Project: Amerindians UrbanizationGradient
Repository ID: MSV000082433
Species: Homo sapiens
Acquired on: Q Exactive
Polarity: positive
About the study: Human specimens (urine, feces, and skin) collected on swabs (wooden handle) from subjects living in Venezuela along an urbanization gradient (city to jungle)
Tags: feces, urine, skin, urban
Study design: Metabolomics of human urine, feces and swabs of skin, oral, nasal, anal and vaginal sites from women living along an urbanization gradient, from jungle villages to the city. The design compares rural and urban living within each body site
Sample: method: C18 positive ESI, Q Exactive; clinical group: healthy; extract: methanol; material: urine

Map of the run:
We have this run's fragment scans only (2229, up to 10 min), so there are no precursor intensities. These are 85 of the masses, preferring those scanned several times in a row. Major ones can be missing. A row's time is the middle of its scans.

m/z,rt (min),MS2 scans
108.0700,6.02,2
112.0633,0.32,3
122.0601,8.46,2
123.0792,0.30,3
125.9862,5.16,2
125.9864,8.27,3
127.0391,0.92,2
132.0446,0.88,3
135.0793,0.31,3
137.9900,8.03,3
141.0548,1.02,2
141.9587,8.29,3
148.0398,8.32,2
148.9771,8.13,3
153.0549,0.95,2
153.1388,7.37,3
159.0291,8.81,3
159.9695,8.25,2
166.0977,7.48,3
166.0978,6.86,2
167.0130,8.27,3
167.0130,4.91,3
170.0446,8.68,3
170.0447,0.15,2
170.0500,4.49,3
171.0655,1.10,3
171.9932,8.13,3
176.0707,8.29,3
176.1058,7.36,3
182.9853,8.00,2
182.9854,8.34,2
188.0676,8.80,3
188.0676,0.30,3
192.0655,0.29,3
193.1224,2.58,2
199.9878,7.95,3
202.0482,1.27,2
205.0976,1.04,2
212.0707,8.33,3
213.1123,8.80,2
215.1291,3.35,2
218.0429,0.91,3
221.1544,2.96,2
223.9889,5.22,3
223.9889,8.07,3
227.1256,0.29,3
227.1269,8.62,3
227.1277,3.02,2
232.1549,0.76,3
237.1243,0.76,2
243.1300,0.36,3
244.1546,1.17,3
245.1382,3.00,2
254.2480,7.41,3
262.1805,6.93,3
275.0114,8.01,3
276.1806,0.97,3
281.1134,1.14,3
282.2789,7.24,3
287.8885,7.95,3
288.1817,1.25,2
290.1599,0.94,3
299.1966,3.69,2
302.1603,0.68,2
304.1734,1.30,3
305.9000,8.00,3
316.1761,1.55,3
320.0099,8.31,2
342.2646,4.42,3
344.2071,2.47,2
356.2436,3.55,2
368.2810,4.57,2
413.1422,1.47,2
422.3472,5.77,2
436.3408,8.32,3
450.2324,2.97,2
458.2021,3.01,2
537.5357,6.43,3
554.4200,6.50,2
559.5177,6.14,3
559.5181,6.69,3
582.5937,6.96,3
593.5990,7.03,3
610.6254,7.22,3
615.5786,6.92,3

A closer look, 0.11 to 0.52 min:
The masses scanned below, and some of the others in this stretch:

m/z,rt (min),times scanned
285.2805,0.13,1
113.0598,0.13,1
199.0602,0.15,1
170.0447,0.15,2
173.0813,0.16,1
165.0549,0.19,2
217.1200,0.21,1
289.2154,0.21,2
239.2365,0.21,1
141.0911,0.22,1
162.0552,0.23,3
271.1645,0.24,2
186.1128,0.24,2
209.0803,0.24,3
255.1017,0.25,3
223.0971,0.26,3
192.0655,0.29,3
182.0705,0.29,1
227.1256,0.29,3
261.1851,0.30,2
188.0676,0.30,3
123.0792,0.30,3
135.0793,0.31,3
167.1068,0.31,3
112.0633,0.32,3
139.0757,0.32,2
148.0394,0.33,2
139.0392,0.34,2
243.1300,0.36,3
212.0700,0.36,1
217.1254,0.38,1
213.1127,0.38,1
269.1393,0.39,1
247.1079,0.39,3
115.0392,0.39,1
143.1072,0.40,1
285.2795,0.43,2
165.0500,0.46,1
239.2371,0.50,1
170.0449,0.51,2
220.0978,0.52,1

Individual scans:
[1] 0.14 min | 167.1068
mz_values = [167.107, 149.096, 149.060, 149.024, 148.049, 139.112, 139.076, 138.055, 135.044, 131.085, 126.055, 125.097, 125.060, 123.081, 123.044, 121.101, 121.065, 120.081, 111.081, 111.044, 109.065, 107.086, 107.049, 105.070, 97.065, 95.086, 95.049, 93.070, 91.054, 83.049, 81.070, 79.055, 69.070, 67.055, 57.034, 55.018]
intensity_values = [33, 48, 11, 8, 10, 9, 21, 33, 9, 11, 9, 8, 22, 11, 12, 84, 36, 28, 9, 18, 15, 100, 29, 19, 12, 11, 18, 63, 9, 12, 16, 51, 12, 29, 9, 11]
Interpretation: Formula only (level 4): ion C10H15O2+; adduct uncertain.
Peak assignments: 167.107 = C10H15O2+ precursor; 149.096 = C10H13O+ (loss of H2O); 139.112 = C9H15O+ (loss of CO); 139.076 = C8H11O2+ (loss of C2H4); 131.085 = C10H11+ (loss of 2 H2O); 125.097 = C8H13O+ (loss of C2H2O); 125.060 = C7H9O2+ (loss of C3H6); 123.081 = C8H11O+ (loss of C2H4O); 123.044 = C7H7O2+ (loss of C3H8); 121.101 = C9H13+ (loss of CH2O2); 121.065 = C8H9O+ (loss of C2H6O); 111.081 = C7H11O+ (loss of C3H4O); 111.044 = C6H7O2+ (loss of C4H8); 109.065 = C7H9O+ (loss of C3H6O); 107.086 = C8H11+ (loss of C2H4O2); 107.049 = C7H7O+ (loss of C3H8O); 105.070 = C8H9+ (loss of C2H6O2); 97.065 = C6H9O+ (loss of C4H6O); 95.086 = C7H11+ (loss of C3H4O2); 95.049 = C6H7O+ (loss of C4H8O); 93.070 = C7H9+ (loss of C3H6O2); 91.054 = C7H7+ (loss of C3H8O2); 83.049 = C5H7O+ (loss of C5H8O); 81.070 = C6H9+ (loss of C4H6O2); 79.055 = C6H7+ (loss of C4H8O2); 69.070 = C5H9+ (loss of C5H6O2); 67.055 = C5H7+ (loss of C5H8O2); 57.034 = C3H5O+ (loss of C7H10O); 55.018 = C3H3O+ (loss of C7H12O)

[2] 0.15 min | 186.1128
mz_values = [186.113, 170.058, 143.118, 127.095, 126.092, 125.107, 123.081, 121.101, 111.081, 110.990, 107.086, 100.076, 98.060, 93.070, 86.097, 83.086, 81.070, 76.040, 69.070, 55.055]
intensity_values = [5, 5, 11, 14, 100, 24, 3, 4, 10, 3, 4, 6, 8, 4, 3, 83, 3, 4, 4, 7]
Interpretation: Composition C9H16NO3+; not identified further.
Peak assignments: 186.113 = C9H16NO3+ precursor; 126.092 = C7H12NO+ (loss of C2H4O2); 111.081 = C7H11O+ (loss of C2H5NO2); 100.076 = C5H10NO+ (loss of C4H6O2); 98.060 = C5H8NO+ (loss of C4H8O2); 83.086 = C6H11+ (loss of C3H5NO3); 76.040 = C2H6NO2+ (loss of C7H10O); 69.070 = C5H9+ (loss of C4H7NO3); 55.055 = C4H7+ (loss of C5H9NO3)

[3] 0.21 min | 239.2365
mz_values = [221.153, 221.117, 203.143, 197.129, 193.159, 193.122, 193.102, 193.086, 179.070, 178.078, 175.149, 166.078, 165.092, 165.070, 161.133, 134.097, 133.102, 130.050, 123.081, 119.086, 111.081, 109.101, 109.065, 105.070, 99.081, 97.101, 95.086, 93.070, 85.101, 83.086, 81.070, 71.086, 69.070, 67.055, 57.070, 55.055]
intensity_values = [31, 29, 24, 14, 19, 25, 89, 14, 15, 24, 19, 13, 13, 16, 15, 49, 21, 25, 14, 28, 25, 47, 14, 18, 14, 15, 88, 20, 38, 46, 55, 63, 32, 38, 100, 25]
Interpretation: Composition C16H31O+; not identified further.
Peak assignments: 111.081 = C7H11O+ (loss of C9H20); 109.101 = C8H13+ (loss of C8H18O); 99.081 = C6H11O+ (loss of C10H20); 97.101 = C7H13+ (loss of C9H18O); 95.086 = C7H11+ (loss of C9H20O); 93.070 = C7H9+; 85.101 = C6H13+ (loss of C10H18O); 83.086 = C6H11+ (loss of C10H20O); 81.070 = C6H9+ (loss of C10H22O); 71.086 = C5H11+ (loss of C11H20O); 69.070 = C5H9+ (loss of C11H22O); 67.055 = C5H7+ (loss of C11H24O); 57.070 = C4H9+ (loss of C12H22O); 55.055 = C4H7+ (loss of C12H24O)

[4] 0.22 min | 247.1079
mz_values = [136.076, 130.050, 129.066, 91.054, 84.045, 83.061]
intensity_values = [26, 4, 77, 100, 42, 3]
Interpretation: [M+H]+, C13H14N2O3, O=C1CCC(NC(=O)Cc2ccccc2)C(=O)N1, Antineoplaston A10 [level 2]. Compound class: Organic acids and derivatives > Carboxylic acids and derivatives.
Peak assignments: 136.076 = C8H10NO+ (loss of C5H5NO2); 129.066 = C5H9N2O2+ (loss of C8H6O); 91.054 = C7H7+ benzyl/tropylium; 84.045 = C4H6NO+ (loss of C9H9NO2); 83.061 = C4H7N2+ (loss of C9H8O3)

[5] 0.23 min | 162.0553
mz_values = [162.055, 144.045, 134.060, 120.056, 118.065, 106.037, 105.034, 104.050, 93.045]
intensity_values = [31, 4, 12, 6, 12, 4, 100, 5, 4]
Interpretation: Composition C9H8NO2+; not identified further.
Peak assignments: 162.055 = C9H8NO2+ precursor; 144.045 = C9H6NO+ (loss of H2O); 134.060 = C8H8NO+ (loss of CO); 118.065 = C8H8N+ (loss of CO2); 105.034 = C7H5O+ (loss of C2H3NO); 104.050 = C7H6N+ (loss of C2H2O2)

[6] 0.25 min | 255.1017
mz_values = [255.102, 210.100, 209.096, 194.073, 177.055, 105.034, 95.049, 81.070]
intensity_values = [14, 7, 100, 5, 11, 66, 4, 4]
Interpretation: Formula C16H14O3, ion [M+H]+. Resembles Ketoprofen (CC(C(=O)O)c1cccc(C(=O)c2ccccc2)c1) but not peak for peak; possibly an isomer. Compound class: Benzenoids > Benzene and substituted derivatives.
Peak assignments: 255.102 = C16H15O3+ precursor; 209.096 = C15H13O+ (loss of CH2O2); 177.055 = C10H9O3+ (loss of C6H6); 105.034 = C7H5O+ (loss of C9H10O2); 95.049 = C6H7O+ (loss of C10H8O2)

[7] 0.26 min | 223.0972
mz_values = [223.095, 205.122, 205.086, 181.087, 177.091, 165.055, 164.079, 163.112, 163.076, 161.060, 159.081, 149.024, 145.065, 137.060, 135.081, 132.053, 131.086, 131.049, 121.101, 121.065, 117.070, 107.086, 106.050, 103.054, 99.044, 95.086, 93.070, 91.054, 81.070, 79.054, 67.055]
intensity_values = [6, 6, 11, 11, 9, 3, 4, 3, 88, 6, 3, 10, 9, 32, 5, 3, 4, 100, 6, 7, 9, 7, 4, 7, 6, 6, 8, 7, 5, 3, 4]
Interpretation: C12H15O4+; most likely C12H14O4 as [M+H]+. No structure assigned.
Peak assignments: 223.095 = C12H15O4+ precursor; 205.086 = C12H13O3+ (loss of H2O); 181.087 = C10H13O3+ (loss of C2H2O); 177.091 = C11H13O2+ (loss of CH2O2); 163.076 = C10H11O2+ (loss of C2H4O2); 161.060 = C10H9O2+ (loss of C2H6O2); 149.024 = C8H5O3+ (loss of C4H10O); 145.065 = C10H9O+ (loss of C2H6O3); 137.060 = C8H9O2+ (loss of C4H6O2); 135.081 = C9H11O+ (loss of C3H4O3); 131.049 = C9H7O+ (loss of C3H8O3); 121.101 = C9H13+ (loss of C3H2O4); 121.065 = C8H9O+ (loss of C4H6O3); 117.070 = C9H9+ (loss of C3H6O4); 107.086 = C8H11+ (loss of C4H4O4); 103.054 = C8H7+ (loss of C4H8O4); 99.044 = C5H7O2+ (loss of C7H8O2); 95.086 = C7H11+ (loss of C5H4O4); 93.070 = C7H9+ (loss of C5H6O4); 91.054 = C7H7+ (loss of C5H8O4); 81.070 = C6H9+ (loss of C6H6O4); 67.055 = C5H7+ (loss of C7H8O4)
Candidates for C12H14O4 [M+H]+, with the chance of each: coniferyl acetate, COc1cc(C=CCOC(C)=O)ccc1O 0.11; something else 0.89

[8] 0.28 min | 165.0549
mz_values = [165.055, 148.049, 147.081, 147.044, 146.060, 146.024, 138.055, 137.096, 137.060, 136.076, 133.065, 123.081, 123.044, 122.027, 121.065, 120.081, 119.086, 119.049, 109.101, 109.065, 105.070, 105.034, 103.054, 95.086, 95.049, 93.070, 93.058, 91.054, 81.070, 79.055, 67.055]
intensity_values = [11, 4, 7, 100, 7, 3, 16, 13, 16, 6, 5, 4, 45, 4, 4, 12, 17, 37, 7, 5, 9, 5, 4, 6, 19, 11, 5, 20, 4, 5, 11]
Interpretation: The ion is best explained as C9H9O3+.
Peak assignments: 165.055 = C9H9O3+ precursor; 147.044 = C9H7O2+ (loss of H2O); 137.060 = C8H9O2+ (loss of CO); 123.044 = C7H7O2+ (loss of C2H2O); 119.049 = C8H7O+ (loss of CH2O2); 109.065 = C7H9O+ (loss of C2O2); 105.034 = C7H5O+ (loss of C2H4O2); 103.054 = C8H7+ (loss of CH2O3); 95.049 = C6H7O+ (loss of C3H2O2); 93.070 = C7H9+ (loss of C2O3); 91.054 = C7H7+ (loss of C2H2O3); 81.070 = C6H9+ (loss of C3O3); 79.055 = C6H7+ (loss of C3H2O3); 67.055 = C5H7+ (loss of C4H2O3)

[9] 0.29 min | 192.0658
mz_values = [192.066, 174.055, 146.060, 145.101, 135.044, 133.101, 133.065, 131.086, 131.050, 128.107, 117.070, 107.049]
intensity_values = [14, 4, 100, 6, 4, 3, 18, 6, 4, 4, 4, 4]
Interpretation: C10H10NO3+; most likely C10H9NO3 as [M+H]+. No structure assigned.
Peak assignments: 192.066 = C10H10NO3+ precursor; 174.055 = C10H8NO2+ (loss of H2O); 146.060 = C9H8NO+ (loss of CH2O2); 135.044 = C8H7O2+ (loss of C2H3NO); 133.065 = C9H9O+ (loss of CHNO2); 107.049 = C7H7O+ (loss of C3H3NO2)
Candidates for C10H9NO3 [M+H]+, with the chance of each: 5-hydroxyindole-3-acetic acid, O=C(O)Cc1c[nH]c2ccc(O)cc12 0.11; (2-oxo-2,3-dihydro-1H-indol-3-yl)acetic acid, O=C(O)CC1C(O)=Nc2ccccc21 0.04; something else 0.85

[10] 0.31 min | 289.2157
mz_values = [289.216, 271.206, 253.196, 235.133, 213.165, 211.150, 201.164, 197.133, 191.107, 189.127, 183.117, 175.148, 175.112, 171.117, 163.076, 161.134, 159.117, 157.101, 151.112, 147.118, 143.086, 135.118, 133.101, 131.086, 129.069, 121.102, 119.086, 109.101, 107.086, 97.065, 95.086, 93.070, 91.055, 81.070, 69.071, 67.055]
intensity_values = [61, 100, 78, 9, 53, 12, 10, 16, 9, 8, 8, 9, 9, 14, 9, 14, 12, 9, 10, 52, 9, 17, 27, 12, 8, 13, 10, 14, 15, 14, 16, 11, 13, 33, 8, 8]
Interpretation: C19H29O2+; most likely C19H28O2 as [M+H]+. No structure assigned. Likely class: Steroids and steroid derivatives.
Peak assignments: 289.216 = C19H29O2+ precursor; 271.206 = C19H27O+ (loss of H2O); 253.196 = C19H25+ (loss of 2 H2O); 213.165 = C16H21+ (loss of C3H8O2); 201.164 = C15H21+ (loss of C4H8O2); 191.107 = C12H15O2+ (loss of C7H14); 189.127 = C13H17O+ (loss of C6H12O); 175.148 = C13H19+ (loss of C6H10O2); 175.112 = C12H15O+ (loss of C7H14O); 171.117 = C13H15+ (loss of C6H14O2); 163.076 = C10H11O2+ (loss of C9H18); 161.134 = C12H17+ (loss of C7H12O2); 159.117 = C12H15+ (loss of C7H14O2); 157.101 = C12H13+ (loss of C7H16O2); 151.112 = C10H15O+ (loss of C9H14O); 147.118 = C11H15+ (loss of C8H14O2); 143.086 = C11H11+ (loss of C8H18O2); 135.118 = C10H15+ (loss of C9H14O2); 133.101 = C10H13+ (loss of C9H16O2); 131.086 = C10H11+ (loss of C9H18O2); 129.069 = C10H9+ (loss of C9H20O2); 121.102 = C9H13+ (loss of C10H16O2); 119.086 = C9H11+ (loss of C10H18O2); 109.101 = C8H13+ (loss of C11H16O2); 107.086 = C8H11+ (loss of C11H18O2); 97.065 = C6H9O+ (loss of C13H20O); 95.086 = C7H11+ (loss of C12H18O2); 93.070 = C7H9+ (loss of C12H20O2); 91.055 = C7H7+ (loss of C12H22O2); 81.070 = C6H9+; 69.071 = C5H9+; 67.055 = C5H7+
Candidates for C19H28O2 [M+H]+, with the chance of each: Dehydroepiandrosterone, CC12CCC3C(CC=C4CC(O)CCC43C)C1CCC2=O 0.12; CC12CCC3C(CCC4=CCC(O)CC43C)C1CCC2=O 0.07; something else 0.81

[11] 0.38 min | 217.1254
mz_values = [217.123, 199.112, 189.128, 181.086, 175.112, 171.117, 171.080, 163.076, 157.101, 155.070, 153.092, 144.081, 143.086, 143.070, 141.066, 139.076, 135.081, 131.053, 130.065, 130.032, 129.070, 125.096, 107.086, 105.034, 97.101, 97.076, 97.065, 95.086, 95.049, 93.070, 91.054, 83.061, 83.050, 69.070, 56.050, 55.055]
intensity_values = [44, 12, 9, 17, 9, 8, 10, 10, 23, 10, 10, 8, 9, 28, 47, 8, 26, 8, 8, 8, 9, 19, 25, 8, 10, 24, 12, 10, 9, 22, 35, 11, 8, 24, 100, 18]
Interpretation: By mass alone: 97.101 C7H13+, 95.086 C7H11+, 83.050 C5H7O+, 69.070 C5H9+, 55.055 C4H7+. No confident formula. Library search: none.

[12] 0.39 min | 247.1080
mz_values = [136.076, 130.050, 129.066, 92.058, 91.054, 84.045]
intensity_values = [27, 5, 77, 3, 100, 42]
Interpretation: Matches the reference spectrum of Antineoplaston A10. Formula C13H14N2O3, ion [M+H]+, structure C1(=O)CCC(NC(=O)Cc2ccccc2)C(=O)N1. Belongs to Carboxylic acids and derivatives.
Peak assignments: 136.076 = C8H10NO+ (loss of C5H5NO2); 129.066 = C5H9N2O2+ (loss of C8H6O); 91.054 = C7H7+ benzyl/tropylium; 84.045 = C4H6NO+ (loss of C9H9NO2)

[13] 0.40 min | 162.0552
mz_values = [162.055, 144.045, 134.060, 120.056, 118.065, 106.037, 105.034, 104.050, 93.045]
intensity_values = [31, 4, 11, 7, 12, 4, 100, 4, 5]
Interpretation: Composition C9H8NO2+; not identified further.
Peak assignments: 162.055 = C9H8NO2+ precursor; 144.045 = C9H6NO+ (loss of H2O); 134.060 = C8H8NO+ (loss of CO); 118.065 = C8H8N+ (loss of CO2); 105.034 = C7H5O+ (loss of C2H3NO); 104.050 = C7H6N+ (loss of C2H2O2)

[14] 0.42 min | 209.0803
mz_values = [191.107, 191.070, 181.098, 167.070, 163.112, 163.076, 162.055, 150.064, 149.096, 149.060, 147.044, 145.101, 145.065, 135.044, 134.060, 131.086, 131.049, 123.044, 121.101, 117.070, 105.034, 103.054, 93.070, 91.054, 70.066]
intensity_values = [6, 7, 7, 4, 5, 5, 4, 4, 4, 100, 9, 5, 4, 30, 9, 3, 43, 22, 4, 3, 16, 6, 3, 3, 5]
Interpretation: Composition C11H13O4+; not identified further.
Peak assignments: 191.070 = C11H11O3+ (loss of H2O); 167.070 = C9H11O3+ (loss of C2H2O); 163.076 = C10H11O2+ (loss of CH2O2); 149.060 = C9H9O2+ (loss of C2H4O2); 147.044 = C9H7O2+ (loss of C2H6O2); 135.044 = C8H7O2+ (loss of C3H6O2); 131.049 = C9H7O+ (loss of C2H6O3); 123.044 = C7H7O2+ (loss of C4H6O2); 105.034 = C7H5O+ (loss of C4H8O3); 103.054 = C8H7+ (loss of C3H6O4)

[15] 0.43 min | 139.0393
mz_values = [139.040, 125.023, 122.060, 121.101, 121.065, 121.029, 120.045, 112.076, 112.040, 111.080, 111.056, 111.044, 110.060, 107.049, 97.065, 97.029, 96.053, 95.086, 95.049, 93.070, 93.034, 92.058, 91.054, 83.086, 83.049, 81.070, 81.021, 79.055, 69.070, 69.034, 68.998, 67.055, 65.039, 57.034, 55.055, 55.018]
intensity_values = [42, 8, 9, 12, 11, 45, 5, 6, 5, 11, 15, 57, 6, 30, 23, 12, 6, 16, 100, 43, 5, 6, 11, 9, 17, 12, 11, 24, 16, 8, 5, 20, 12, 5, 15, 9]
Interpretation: Composition C7H7O3+; not identified further.
Peak assignments: 139.040 = C7H7O3+ precursor; 125.023 = C6H5O3+ (loss of CH2); 121.029 = C7H5O2+ (loss of H2O); 111.044 = C6H7O2+ (loss of CO); 97.029 = C5H5O2+ (loss of C2H2O); 95.049 = C6H7O+ (loss of CO2); 93.034 = C6H5O+ (loss of CH2O2); 83.049 = C5H7O+ (loss of C2O2); 69.034 = C4H5O+ (loss of C3H2O2); 68.998 = C3HO2+ (loss of C4H6O); 67.055 = C5H7+ (loss of C2O3); 65.039 = C5H5+ (loss of C2H2O3); 57.034 = C3H5O+ (loss of C4H2O2); 55.055 = C4H7+ (loss of C3O3); 55.018 = C3H3O+ (loss of C4H4O2)

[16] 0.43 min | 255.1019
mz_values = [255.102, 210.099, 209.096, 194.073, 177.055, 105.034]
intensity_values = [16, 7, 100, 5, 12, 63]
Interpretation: Tentative: Ketoprofen (C16H14O3, [M+H]+), CC(C(=O)O)c1cccc(C(=O)c2ccccc2)c1, or a close isomer. Belongs to Benzenoids > Benzene and substituted derivatives.
Peak assignments: 255.102 = C16H15O3+ precursor; 209.096 = C15H13O+ (loss of CH2O2); 177.055 = C10H9O3+ (loss of C6H6); 105.034 = C7H5O+ (loss of C9H10O2)

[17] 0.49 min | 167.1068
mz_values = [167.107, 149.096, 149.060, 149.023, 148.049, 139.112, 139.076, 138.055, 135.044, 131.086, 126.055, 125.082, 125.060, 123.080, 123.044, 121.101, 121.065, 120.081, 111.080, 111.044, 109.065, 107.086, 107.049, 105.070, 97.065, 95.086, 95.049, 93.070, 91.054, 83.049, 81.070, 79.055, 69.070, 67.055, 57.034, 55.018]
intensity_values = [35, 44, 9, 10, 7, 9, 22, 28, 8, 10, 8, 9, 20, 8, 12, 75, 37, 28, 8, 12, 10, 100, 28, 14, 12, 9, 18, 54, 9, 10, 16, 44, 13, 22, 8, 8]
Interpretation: Precursor ion composition C10H15O2+; no structure assigned.
Peak assignments: 167.107 = C10H15O2+ precursor; 149.096 = C10H13O+ (loss of H2O); 139.112 = C9H15O+ (loss of CO); 139.076 = C8H11O2+ (loss of C2H4); 131.086 = C10H11+ (loss of 2 H2O); 125.060 = C7H9O2+ (loss of C3H6); 123.080 = C8H11O+ (loss of C2H4O); 123.044 = C7H7O2+ (loss of C3H8); 121.101 = C9H13+ (loss of CH2O2); 121.065 = C8H9O+ (loss of C2H6O); 111.080 = C7H11O+ (loss of C3H4O); 111.044 = C6H7O2+ (loss of C4H8); 109.065 = C7H9O+ (loss of C3H6O); 107.086 = C8H11+ (loss of C2H4O2); 107.049 = C7H7O+ (loss of C3H8O); 105.070 = C8H9+ (loss of C2H6O2); 97.065 = C6H9O+ (loss of C4H6O); 95.086 = C7H11+ (loss of C3H4O2); 95.049 = C6H7O+ (loss of C4H8O); 93.070 = C7H9+ (loss of C3H6O2); 91.054 = C7H7+ (loss of C3H8O2); 83.049 = C5H7O+ (loss of C5H8O); 81.070 = C6H9+ (loss of C4H6O2); 79.055 = C6H7+ (loss of C4H8O2); 69.070 = C5H9+ (loss of C5H6O2); 67.055 = C5H7+ (loss of C5H8O2); 57.034 = C3H5O+ (loss of C7H10O); 55.018 = C3H3O+ (loss of C7H12O)

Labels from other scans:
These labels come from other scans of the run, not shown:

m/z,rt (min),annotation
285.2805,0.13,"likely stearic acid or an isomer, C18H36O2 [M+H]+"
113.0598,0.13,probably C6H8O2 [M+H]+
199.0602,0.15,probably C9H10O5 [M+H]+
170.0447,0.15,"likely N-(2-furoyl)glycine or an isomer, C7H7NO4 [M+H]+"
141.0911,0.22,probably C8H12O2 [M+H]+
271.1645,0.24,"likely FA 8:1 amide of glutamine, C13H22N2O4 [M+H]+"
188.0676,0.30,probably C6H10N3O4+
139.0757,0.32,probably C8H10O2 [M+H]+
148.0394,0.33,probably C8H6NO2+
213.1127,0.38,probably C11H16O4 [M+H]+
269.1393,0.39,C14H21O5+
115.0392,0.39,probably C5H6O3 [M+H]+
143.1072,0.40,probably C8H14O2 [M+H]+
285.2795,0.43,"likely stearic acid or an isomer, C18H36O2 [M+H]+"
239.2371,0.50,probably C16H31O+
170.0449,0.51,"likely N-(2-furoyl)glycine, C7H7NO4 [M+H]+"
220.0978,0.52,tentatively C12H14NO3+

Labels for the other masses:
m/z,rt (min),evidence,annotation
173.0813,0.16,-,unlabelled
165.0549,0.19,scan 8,C9H9O3+
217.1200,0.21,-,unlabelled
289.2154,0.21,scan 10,probably C19H28O2 [M+H]+
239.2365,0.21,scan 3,C16H31O+
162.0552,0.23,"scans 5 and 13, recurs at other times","C9H8NO2+ (perhaps background, or a peak's tail)"
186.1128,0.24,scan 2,C9H16NO3+
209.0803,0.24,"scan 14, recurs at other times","C11H13O4+ (perhaps background, or a peak's tail)"
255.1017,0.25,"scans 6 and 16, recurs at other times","tentatively Ketoprofen or an isomer, C16H14O3 [M+H]+ (perhaps background, or a peak's tail)"
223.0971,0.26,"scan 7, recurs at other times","probably C12H14O4 [M+H]+ (perhaps background, or a peak's tail)"
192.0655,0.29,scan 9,probably C10H9NO3 [M+H]+
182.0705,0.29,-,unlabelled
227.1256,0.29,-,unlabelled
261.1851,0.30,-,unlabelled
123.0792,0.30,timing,probably [M+H-H2O]+ of the molecule that gives 141.0911 (C8H12O2)
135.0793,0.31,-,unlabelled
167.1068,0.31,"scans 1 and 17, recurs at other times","C10H15O2+ (perhaps background, or a peak's tail)"
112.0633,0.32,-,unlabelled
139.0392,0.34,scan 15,C7H7O3+
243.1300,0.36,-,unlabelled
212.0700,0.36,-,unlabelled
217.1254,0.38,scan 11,unlabelled
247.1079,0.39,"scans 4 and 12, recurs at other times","putatively Antineoplaston A10, C13H14N2O3 [M+H]+ (perhaps background, or a peak's tail)"
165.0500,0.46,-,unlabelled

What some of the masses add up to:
- At 0.22 min, 2 masses probably come from one molecule, C8H12O2: 141.0911 [M+H]+ and 123.0792 [M+H-H2O]+.